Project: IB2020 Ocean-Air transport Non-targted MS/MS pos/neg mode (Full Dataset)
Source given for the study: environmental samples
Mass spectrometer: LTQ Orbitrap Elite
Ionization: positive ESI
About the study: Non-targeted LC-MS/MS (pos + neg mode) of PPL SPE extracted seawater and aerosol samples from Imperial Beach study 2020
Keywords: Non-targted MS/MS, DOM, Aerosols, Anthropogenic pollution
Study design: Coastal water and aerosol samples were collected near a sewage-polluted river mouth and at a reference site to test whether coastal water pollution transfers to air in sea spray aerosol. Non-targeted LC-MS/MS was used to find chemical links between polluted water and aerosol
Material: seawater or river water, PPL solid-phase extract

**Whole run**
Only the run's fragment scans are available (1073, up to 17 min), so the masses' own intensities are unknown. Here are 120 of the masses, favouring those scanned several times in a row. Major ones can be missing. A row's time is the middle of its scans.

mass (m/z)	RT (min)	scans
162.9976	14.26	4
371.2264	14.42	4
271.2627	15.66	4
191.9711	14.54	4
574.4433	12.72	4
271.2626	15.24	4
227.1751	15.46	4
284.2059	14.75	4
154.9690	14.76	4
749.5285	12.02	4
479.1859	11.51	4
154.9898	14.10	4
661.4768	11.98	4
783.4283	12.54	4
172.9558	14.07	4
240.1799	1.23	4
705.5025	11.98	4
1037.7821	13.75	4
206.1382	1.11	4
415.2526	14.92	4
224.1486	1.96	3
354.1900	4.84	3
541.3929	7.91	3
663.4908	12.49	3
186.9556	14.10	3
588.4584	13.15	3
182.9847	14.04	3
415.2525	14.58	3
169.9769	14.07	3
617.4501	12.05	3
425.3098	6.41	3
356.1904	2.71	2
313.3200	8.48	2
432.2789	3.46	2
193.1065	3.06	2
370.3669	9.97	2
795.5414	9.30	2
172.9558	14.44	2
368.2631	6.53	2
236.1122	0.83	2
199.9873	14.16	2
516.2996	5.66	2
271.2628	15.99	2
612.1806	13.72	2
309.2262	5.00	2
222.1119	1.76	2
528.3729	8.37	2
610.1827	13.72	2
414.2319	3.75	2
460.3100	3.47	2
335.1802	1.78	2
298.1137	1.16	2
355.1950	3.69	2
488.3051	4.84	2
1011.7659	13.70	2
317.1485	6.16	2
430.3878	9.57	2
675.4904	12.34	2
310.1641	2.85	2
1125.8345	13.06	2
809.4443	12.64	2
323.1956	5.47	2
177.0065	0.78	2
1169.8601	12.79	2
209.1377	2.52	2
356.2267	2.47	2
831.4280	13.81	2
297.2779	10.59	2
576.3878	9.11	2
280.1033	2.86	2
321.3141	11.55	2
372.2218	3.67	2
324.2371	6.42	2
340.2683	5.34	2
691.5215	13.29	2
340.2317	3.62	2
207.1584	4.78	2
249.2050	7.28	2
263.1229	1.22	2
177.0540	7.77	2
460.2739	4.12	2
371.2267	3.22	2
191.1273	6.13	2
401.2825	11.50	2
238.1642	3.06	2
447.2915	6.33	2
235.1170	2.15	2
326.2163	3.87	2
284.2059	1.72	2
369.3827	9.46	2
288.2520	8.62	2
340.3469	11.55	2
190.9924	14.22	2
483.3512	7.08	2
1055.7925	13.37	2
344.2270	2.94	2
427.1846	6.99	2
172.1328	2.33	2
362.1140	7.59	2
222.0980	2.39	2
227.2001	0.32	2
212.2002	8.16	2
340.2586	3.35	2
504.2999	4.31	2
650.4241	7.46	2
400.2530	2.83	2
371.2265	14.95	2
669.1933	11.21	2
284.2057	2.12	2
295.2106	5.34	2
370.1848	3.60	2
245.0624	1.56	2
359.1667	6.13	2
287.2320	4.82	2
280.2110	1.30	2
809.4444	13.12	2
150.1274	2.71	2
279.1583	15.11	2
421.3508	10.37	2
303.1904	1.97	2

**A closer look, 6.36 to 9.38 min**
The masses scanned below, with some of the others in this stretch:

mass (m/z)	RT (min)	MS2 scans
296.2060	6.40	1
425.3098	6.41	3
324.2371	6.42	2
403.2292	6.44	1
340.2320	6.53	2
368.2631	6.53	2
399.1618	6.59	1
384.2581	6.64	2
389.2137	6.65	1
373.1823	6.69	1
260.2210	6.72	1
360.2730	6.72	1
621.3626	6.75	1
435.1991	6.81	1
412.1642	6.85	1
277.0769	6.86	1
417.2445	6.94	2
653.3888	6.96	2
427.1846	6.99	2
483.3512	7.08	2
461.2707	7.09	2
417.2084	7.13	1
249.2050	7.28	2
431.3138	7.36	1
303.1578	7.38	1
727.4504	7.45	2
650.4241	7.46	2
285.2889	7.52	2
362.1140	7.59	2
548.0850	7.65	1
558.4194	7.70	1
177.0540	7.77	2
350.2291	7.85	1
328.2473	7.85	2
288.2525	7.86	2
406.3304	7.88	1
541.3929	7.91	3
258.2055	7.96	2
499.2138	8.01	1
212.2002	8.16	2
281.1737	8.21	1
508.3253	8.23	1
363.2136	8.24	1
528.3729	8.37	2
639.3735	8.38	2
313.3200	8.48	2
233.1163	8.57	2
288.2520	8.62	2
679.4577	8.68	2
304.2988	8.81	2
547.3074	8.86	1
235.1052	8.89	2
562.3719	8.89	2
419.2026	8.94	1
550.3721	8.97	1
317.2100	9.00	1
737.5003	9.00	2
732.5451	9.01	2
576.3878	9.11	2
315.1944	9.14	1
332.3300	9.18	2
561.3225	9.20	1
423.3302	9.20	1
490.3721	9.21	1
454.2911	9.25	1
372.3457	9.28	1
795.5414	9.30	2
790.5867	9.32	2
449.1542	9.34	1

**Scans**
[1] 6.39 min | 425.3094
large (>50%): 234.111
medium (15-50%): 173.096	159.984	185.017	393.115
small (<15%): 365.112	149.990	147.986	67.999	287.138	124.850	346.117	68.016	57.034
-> Composition C21H45O8+; not identified further. A better scan would help confirm this.

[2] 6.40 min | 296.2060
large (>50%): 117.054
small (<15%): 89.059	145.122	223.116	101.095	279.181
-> [M+NH4]+ of C13H26O6; best candidate, uncertain: methyl 2-[2-[2-(2-butoxyethoxy)ethoxy]ethoxy]acetate, CCCCOCCOCCOCCOCC(=O)OC.
Possible structures for C13H26O6 [M+NH4]+ (probability): methyl 2-[2-[2-(2-butoxyethoxy)ethoxy]ethoxy]acetate, CCCCOCCOCCOCCOCC(=O)OC 66% | something else 34%
Peaks: 223.116 = C9H19O6+ (loss of C4H11N) | 145.122 = C8H17O2+ | 117.054 = C5H9O3+ | 101.095 = C6H13O+ | 89.059 = C4H9O2+

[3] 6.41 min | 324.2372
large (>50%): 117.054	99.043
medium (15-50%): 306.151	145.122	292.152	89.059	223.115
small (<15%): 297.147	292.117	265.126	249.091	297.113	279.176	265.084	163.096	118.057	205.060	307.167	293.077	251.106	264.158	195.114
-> Likely formula C15H30O6 ([M+NH4]+, ion C15H34NO6+).
Possible structures for C15H30O6 [M+NH4]+ (probability): ethyl 3-[2-[2-(2-butoxyethoxy)ethoxy]ethoxy]propanoate, CCCCOCCOCCOCCOCCC(=O)OCC 18% | something else 82%
Peaks: 163.096 = C7H15O4+ | 145.122 = C8H17O2+ | 117.054 = C5H9O3+ | 99.043 = C5H7O2+ | 89.059 = C4H9O2+

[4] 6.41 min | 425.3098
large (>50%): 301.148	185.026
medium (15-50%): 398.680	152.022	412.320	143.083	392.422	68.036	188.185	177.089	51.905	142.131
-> Composition C21H45O8+; not identified further. A better scan would help confirm this.

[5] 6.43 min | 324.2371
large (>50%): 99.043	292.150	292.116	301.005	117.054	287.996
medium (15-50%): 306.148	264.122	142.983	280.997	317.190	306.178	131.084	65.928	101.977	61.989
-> Composition C15H34NO6+; not identified further. A better scan would help confirm this.

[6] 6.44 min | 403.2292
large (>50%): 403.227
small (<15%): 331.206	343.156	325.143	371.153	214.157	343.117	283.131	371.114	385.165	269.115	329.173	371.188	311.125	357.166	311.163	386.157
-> Tentative composition C18H36NaO8+. A better scan would help confirm this.

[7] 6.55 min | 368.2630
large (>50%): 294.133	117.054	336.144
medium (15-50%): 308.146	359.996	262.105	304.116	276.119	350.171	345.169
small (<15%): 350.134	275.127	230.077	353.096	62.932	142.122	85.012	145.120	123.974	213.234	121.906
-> By mass alone: 142.122 C8H16NO+, 117.054 C5H9O3+.

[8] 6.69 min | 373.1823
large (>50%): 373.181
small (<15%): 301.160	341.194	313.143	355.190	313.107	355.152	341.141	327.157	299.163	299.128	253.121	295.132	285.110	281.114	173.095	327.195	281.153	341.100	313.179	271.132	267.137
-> Tentative composition C16H30NaO8+. This ion alone may not settle the call.

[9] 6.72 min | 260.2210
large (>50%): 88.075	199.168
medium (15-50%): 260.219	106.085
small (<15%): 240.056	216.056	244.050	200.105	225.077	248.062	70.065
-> Formula candidates: C14H30NO3+ 0.78. If C14H30NO3+: peaks explained: 199.168 C12H23O2+, 106.085 C4H12NO2+, 88.075 C4H10NO+, 70.065 C4H8N+.

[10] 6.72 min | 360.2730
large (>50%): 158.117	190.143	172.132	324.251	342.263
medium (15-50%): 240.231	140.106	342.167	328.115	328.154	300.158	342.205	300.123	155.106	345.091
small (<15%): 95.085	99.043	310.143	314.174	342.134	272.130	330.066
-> Formula candidates: C19H38NO5+ 0.91. Top candidate: [M+H]+ of C19H37NO5. If C19H38NO5+: assigned product ions: 324.251 C19H34NO3+, 240.231 C15H30NO+, 190.143 C9H20NO3+, 172.132 C9H18NO2+, 158.117 C8H16NO2+, 155.106 C9H15O2+, 140.106 C8H14NO+, 99.043 C5H7O2+, 95.085 C7H11+. Mass differences fit 2 H2O to 324.251.

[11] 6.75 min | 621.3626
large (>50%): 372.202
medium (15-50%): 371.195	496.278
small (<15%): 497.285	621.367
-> Likely formula C35H48N4O6 ([M+H]+, ion C35H49N4O6+). Likely class: Tetrapyrroles and derivatives.
Possible structures for C35H48N4O6 [M+H]+ (probability): CCC1=C(C)C(Cc2[nH]c(C=C3N=C(CC4NC(=O)C(C)C4CC)C(C)=C3CCC(=O)OC)c(CCC(=O)OC)c2C)NC1=O (in silico) 18% | something else 82%
Peaks: 621.367 = C35H49N4O6+ (precursor) | 496.278 = C28H38N3O5+ | 372.202 = C21H28N2O4+• | 371.195 = C21H27N2O4+

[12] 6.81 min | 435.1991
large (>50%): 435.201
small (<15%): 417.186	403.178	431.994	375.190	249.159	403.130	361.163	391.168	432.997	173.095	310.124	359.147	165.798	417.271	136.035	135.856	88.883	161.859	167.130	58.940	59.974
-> Tentative composition C23H31O8+. A better scan would help confirm this.

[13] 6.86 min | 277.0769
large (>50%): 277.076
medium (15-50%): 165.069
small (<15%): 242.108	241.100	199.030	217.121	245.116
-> [M+H-H2O]+ of C19H15ClO; best candidate, uncertain: (2-Chlorophenyl)diphenylmethanol, OC(c1ccccc1)(c1ccccc1)c1ccccc1Cl. Likely class: Triphenyl compounds.
Possible structures (probability): (2-Chlorophenyl)diphenylmethanol, OC(c1ccccc1)(c1ccccc1)c1ccccc1Cl as [M+H-H2O]+ 69% | (4-chlorophenyl)-diphenylmethanol, OC(c1ccccc1)(c1ccccc1)c1ccc(Cl)cc1 as [M+H-H2O]+ 7% | 9-(2-chlorophenyl)-9H-fluorene, Clc1ccccc1C1c2ccccc2-c2ccccc21 as [M+H]+ 7% | something else 17%
Peaks: 277.076 = C19H14Cl+ (precursor) | 242.108 = C19H14+• | 241.100 = C19H13+ (loss of HCl) | 199.030 = C13H8Cl+ (loss of C6H6) | 165.069 = C13H9+

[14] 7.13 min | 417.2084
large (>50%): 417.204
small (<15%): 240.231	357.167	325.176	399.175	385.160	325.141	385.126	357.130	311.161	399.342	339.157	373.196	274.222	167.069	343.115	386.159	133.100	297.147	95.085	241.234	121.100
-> By mass alone: 121.100 C9H13+, 95.085 C7H11+.

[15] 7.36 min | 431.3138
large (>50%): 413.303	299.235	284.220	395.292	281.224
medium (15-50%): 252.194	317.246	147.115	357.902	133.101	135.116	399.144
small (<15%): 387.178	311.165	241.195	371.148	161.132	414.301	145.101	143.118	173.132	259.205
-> Composition C27H43O4+; not identified further.
Peaks: 413.303 = C27H41O3+ (loss of H2O) | 395.292 = C27H39O2+ (loss of 2 H2O) | 317.246 = C21H33O2+ | 299.235 = C21H31O+ | 281.224 = C21H29+ | 259.205 = C18H27O+ | 173.132 = C13H17+ | 161.132 = C12H17+ | 147.115 = C11H15+ | 145.101 = C11H13+ | 135.116 = C10H15+ | 133.101 = C10H13+

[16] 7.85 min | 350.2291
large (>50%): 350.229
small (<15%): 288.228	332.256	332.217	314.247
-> Likely formula C18H33NO4 ([M+Na]+, ion C18H33NNaO4+).
Peaks: 350.229 = C18H33NNaO4+ (precursor) | 332.217 = C18H31NNaO3+ (loss of H2O) | 288.228 = C17H31NNaO+ (loss of CH2O3)

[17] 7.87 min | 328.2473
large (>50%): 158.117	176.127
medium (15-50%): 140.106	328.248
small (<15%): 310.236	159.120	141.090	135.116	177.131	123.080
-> Appears at about the same time as scan 16, and together they fit one molecule, C18H33NO4, as [M+Na]+ there and [M+H]+ here. C18H33NO4, [M+H]+, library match (level 2). SMILES O=C1CCCCCCCC(C)OC(=O)CC(O)C(CC(C)C)N1.
Peaks: 328.248 = C18H34NO4+ (precursor) | 310.236 = C18H32NO3+ (loss of H2O) | 176.127 = C8H18NO3+ | 158.117 = C8H16NO2+ | 140.106 = C8H14NO+ | 135.116 = C10H15+ | 123.080 = C8H11O+

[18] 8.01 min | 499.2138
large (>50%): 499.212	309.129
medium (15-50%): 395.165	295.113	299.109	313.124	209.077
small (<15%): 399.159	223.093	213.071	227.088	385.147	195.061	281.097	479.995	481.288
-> Likely formula C22H36O11 ([M+Na]+, ion C22H36NaO11+).
Peaks: 499.212 = C22H36NaO11+ (precursor) | 399.159 = C17H28NaO9+ | 395.165 = C18H28NaO8+ | 385.147 = C18H25O9+ | 313.124 = C13H22NaO7+ | 309.129 = C14H22NaO6+ | 299.109 = C12H20NaO7+ | 295.113 = C13H20NaO6+ | 281.097 = C12H18NaO6+ | 227.088 = C9H16NaO5+ | 223.093 = C10H16NaO4+ | 213.071 = C8H14NaO5+ | 209.077 = C9H14NaO4+ | 195.061 = C8H12NaO4+

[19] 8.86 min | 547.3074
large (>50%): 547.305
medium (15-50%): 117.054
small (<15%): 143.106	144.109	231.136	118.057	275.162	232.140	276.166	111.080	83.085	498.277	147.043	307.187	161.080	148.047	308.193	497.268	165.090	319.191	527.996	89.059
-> Likely formula C25H48O11 ([M+Na]+, ion C25H48NaO11+). This ion alone may not settle the call.
Peaks: 547.305 = C25H48NaO11+ (precursor) | 307.187 = C16H28NaO4+ | 275.162 = C17H23O3+ | 231.136 = C15H19O2+ | 165.090 = C10H13O2+ | 161.080 = C7H13O4+ | 147.043 = C9H7O2+ | 143.106 = C8H15O2+ | 117.054 = C5H9O3+ | 111.080 = C7H11O+ | 89.059 = C4H9O2+ | 83.085 = C6H11+

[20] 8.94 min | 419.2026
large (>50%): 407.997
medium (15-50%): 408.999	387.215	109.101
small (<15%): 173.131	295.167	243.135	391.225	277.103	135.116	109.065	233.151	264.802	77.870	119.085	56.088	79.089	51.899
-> By mass alone: 173.131 C13H17+, 135.116 C10H15+, 119.085 C9H11+, 109.101 C8H13+, 109.065 C7H9O+.

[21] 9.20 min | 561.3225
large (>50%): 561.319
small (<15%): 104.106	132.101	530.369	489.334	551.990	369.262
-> Tentative composition C26H50NaO11+. This ion alone may not settle the call.

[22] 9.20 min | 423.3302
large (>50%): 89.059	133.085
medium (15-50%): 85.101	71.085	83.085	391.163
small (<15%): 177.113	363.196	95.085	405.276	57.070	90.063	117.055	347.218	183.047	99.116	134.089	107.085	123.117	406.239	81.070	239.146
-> Likely formula C22H46O7 ([M+H]+, ion C22H47O7+). Likely class: Organooxygen compounds.
Possible structures for C22H46O7 [M+H]+ (probability): CCCCCCCCCCOCCOCCOCCOCCOCCOCCO 40% | something else 60%
Peaks: 133.085 = C6H13O3+ | 123.117 = C9H15+ | 117.055 = C5H9O3+ | 107.085 = C8H11+ | 99.116 = C7H15+ | 95.085 = C7H11+ | 89.059 = C4H9O2+ | 85.101 = C6H13+ | 83.085 = C6H11+ | 81.070 = C6H9+ | 71.085 = C5H11+ | 57.070 = C4H9+

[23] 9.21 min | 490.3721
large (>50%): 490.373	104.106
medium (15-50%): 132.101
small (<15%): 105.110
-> Likely LDGCC 16:0, CCCCCCCCCCCCCCCC(=O)OCC(O)COC(OCC[N+](C)(C)C)C(=O)[O-] or a close isomer (C26H51NO7, [M+H]+).
Peaks: 490.373 = C26H52NO7+ (precursor) | 132.101 = C6H14NO2+ | 104.106 = C5H14NO+

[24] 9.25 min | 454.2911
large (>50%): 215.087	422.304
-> Composition C21H45NO7P+; not identified further. A better scan would help confirm this.

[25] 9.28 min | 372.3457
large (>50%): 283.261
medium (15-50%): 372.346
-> Composition C22H46NO3+; not identified further.
Peaks: 372.346 = C22H46NO3+ (precursor) | 283.261 = C18H35O2+ (loss of C4H11NO)

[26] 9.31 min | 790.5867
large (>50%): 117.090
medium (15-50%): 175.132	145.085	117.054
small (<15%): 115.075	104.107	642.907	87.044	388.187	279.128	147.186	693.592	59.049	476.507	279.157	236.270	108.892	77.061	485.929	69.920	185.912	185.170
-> [M+NH4]+ of C39H80O14; best candidate, uncertain: CC(O)COC(C)COC(C)COC(C)COC(C)COC(C)COC(C)COC(C)COC(C)COC(C)COC(C)COC(C)COC(C)CO. Likely class: Organooxygen compounds.
Possible structures for C39H80O14 [M+NH4]+ (probability): CC(O)COC(C)COC(C)COC(C)COC(C)COC(C)COC(C)COC(C)COC(C)COC(C)COC(C)COC(C)COC(C)CO 67% | something else 33%
Peaks: 279.157 = C16H23O4+ | 175.132 = C9H19O3+ | 145.085 = C7H13O3+ | 117.090 = C6H13O2+ | 117.054 = C5H9O3+ | 115.075 = C6H11O2+ | 87.044 = C4H7O2+ | 59.049 = C3H7O+

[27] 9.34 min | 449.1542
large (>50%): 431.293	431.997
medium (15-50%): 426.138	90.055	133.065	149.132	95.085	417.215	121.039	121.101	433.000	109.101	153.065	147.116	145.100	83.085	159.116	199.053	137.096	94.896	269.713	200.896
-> By mass alone: 159.116 C12H15+, 147.116 C11H15+, 121.101 C9H13+, 109.101 C8H13+, 95.085 C7H11+, 90.055 C3H8NO2+, 83.085 C6H11+.

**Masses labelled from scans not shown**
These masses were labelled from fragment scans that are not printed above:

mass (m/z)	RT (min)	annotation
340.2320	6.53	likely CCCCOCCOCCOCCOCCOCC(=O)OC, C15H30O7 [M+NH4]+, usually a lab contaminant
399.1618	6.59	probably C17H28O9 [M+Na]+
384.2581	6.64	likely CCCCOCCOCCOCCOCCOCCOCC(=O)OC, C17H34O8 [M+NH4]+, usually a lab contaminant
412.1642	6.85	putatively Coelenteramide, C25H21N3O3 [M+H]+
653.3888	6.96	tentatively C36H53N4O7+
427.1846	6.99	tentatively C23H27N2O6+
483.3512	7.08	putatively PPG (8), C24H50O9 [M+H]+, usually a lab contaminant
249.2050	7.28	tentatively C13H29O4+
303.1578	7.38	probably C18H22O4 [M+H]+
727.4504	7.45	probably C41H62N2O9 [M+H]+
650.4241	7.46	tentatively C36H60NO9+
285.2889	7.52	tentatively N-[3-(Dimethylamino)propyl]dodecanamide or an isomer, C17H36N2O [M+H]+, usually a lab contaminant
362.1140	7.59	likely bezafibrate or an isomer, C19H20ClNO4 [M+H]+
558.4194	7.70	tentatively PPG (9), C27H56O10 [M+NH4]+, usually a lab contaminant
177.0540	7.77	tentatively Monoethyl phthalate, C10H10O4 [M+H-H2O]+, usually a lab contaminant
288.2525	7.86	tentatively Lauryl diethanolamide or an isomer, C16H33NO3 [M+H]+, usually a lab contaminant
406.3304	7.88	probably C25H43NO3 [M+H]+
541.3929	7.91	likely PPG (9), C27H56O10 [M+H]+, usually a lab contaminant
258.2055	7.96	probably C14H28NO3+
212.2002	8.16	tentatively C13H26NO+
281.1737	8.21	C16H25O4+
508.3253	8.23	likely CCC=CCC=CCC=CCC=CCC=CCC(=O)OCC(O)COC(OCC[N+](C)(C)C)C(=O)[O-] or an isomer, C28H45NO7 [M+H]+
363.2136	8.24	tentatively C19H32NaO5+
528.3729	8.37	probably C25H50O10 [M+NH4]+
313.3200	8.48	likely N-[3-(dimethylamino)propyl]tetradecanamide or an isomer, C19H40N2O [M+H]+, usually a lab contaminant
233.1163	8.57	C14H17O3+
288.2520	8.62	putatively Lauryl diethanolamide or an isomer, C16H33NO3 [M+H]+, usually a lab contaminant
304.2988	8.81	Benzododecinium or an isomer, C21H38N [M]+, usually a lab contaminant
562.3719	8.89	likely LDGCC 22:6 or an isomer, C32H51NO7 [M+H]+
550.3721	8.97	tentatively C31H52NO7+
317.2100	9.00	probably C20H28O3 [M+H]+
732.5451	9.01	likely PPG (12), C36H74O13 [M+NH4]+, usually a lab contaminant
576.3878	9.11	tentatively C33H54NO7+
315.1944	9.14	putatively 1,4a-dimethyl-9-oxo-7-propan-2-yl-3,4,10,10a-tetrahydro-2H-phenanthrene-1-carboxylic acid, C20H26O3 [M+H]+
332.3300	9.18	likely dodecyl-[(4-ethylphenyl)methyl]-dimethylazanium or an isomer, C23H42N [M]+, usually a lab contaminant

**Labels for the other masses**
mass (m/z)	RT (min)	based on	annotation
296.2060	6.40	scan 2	tentatively methyl 2-[2-[2-(2-butoxyethoxy)ethoxy]ethoxy]acetate, C13H26O6 [M+NH4]+, usually a lab contaminant
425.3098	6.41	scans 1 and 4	probably C21H45O8+
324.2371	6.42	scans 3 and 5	probably C15H30O6 [M+NH4]+
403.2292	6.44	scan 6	tentatively C18H36NaO8+
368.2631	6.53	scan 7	unassigned
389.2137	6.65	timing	probably [M+Na]+ of the molecule that gives 384.2581 (likely CCCCOCCOCCOCCOCCOCCOCC(=O)OC), usually a lab contaminant
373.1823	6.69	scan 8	tentatively C16H30NaO8+
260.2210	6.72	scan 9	unassigned
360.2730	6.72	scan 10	unassigned
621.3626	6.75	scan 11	probably C35H48N4O6 [M+H]+
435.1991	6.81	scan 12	tentatively C23H31O8+
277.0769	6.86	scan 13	tentatively (2-Chlorophenyl)diphenylmethanol, C19H15ClO [M+H-H2O]+
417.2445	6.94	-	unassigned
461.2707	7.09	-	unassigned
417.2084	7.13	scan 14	unassigned
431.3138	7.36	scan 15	C27H43O4+
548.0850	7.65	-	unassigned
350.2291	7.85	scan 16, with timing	probably [M+Na]+ of the molecule that gives 328.2473 (putatively CC(C)CC1NC(=O)CCCCCCCC(C)OC(=O)CC1O)
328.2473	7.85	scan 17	putatively CC(C)CC1NC(=O)CCCCCCCC(C)OC(=O)CC1O, C18H33NO4 [M+H]+
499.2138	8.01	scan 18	probably C22H36O11 [M+Na]+
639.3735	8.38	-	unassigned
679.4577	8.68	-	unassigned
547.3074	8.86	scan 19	probably C25H48O11 [M+Na]+
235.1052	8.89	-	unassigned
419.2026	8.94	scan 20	unassigned
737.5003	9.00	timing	probably [M+Na]+ of the molecule that gives 732.5451 (likely PPG (12)), usually a lab contaminant
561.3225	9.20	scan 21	tentatively C26H50NaO11+
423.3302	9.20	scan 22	probably C22H46O7 [M+H]+
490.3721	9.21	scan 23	likely LDGCC 16:0 or an isomer, C26H51NO7 [M+H]+
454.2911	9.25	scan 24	probably C21H45NO7P+
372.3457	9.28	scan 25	C22H46NO3+
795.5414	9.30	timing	probably [M+Na]+ of the molecule that gives 790.5867 (C39H80O14), usually a lab contaminant
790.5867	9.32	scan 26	tentatively CC(O)COC(C)COC(C)COC(C)COC(C)COC(C)COC(C)COC(C)COC(C)COC(C)COC(C)COC(C)COC(C)CO, C39H80O14 [M+NH4]+, usually a lab contaminant
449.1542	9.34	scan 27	unassigned

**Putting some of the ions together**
- At 6.64 min, 2 masses probably come from one molecule, likely CCCCOCCOCCOCCOCCOCCOCC(=O)OC (C17H34O8), usually a lab contaminant: 384.2581 [M+NH4]+ and 389.2137 [M+Na]+.
- At 7.85 min, 2 masses probably come from one molecule, putatively CC(C)CC1NC(=O)CCCCCCCC(C)OC(=O)CC1O (C18H33NO4): 328.2473 [M+H]+ and 350.2291 [M+Na]+.
- At 9.01 min, 2 masses probably come from one molecule, likely PPG (12) (C36H74O13), usually a lab contaminant: 732.5451 [M+NH4]+ and 737.5003 [M+Na]+.
- At 9.32 min, 2 masses probably come from one molecule, tentatively CC(O)COC(C)COC(C)COC(C)COC(C)COC(C)COC(C)COC(C)COC(C)COC(C)COC(C)COC(C)COC(C)CO (C39H80O14), usually a lab contaminant: 790.5867 [M+NH4]+ and 795.5414 [M+Na]+.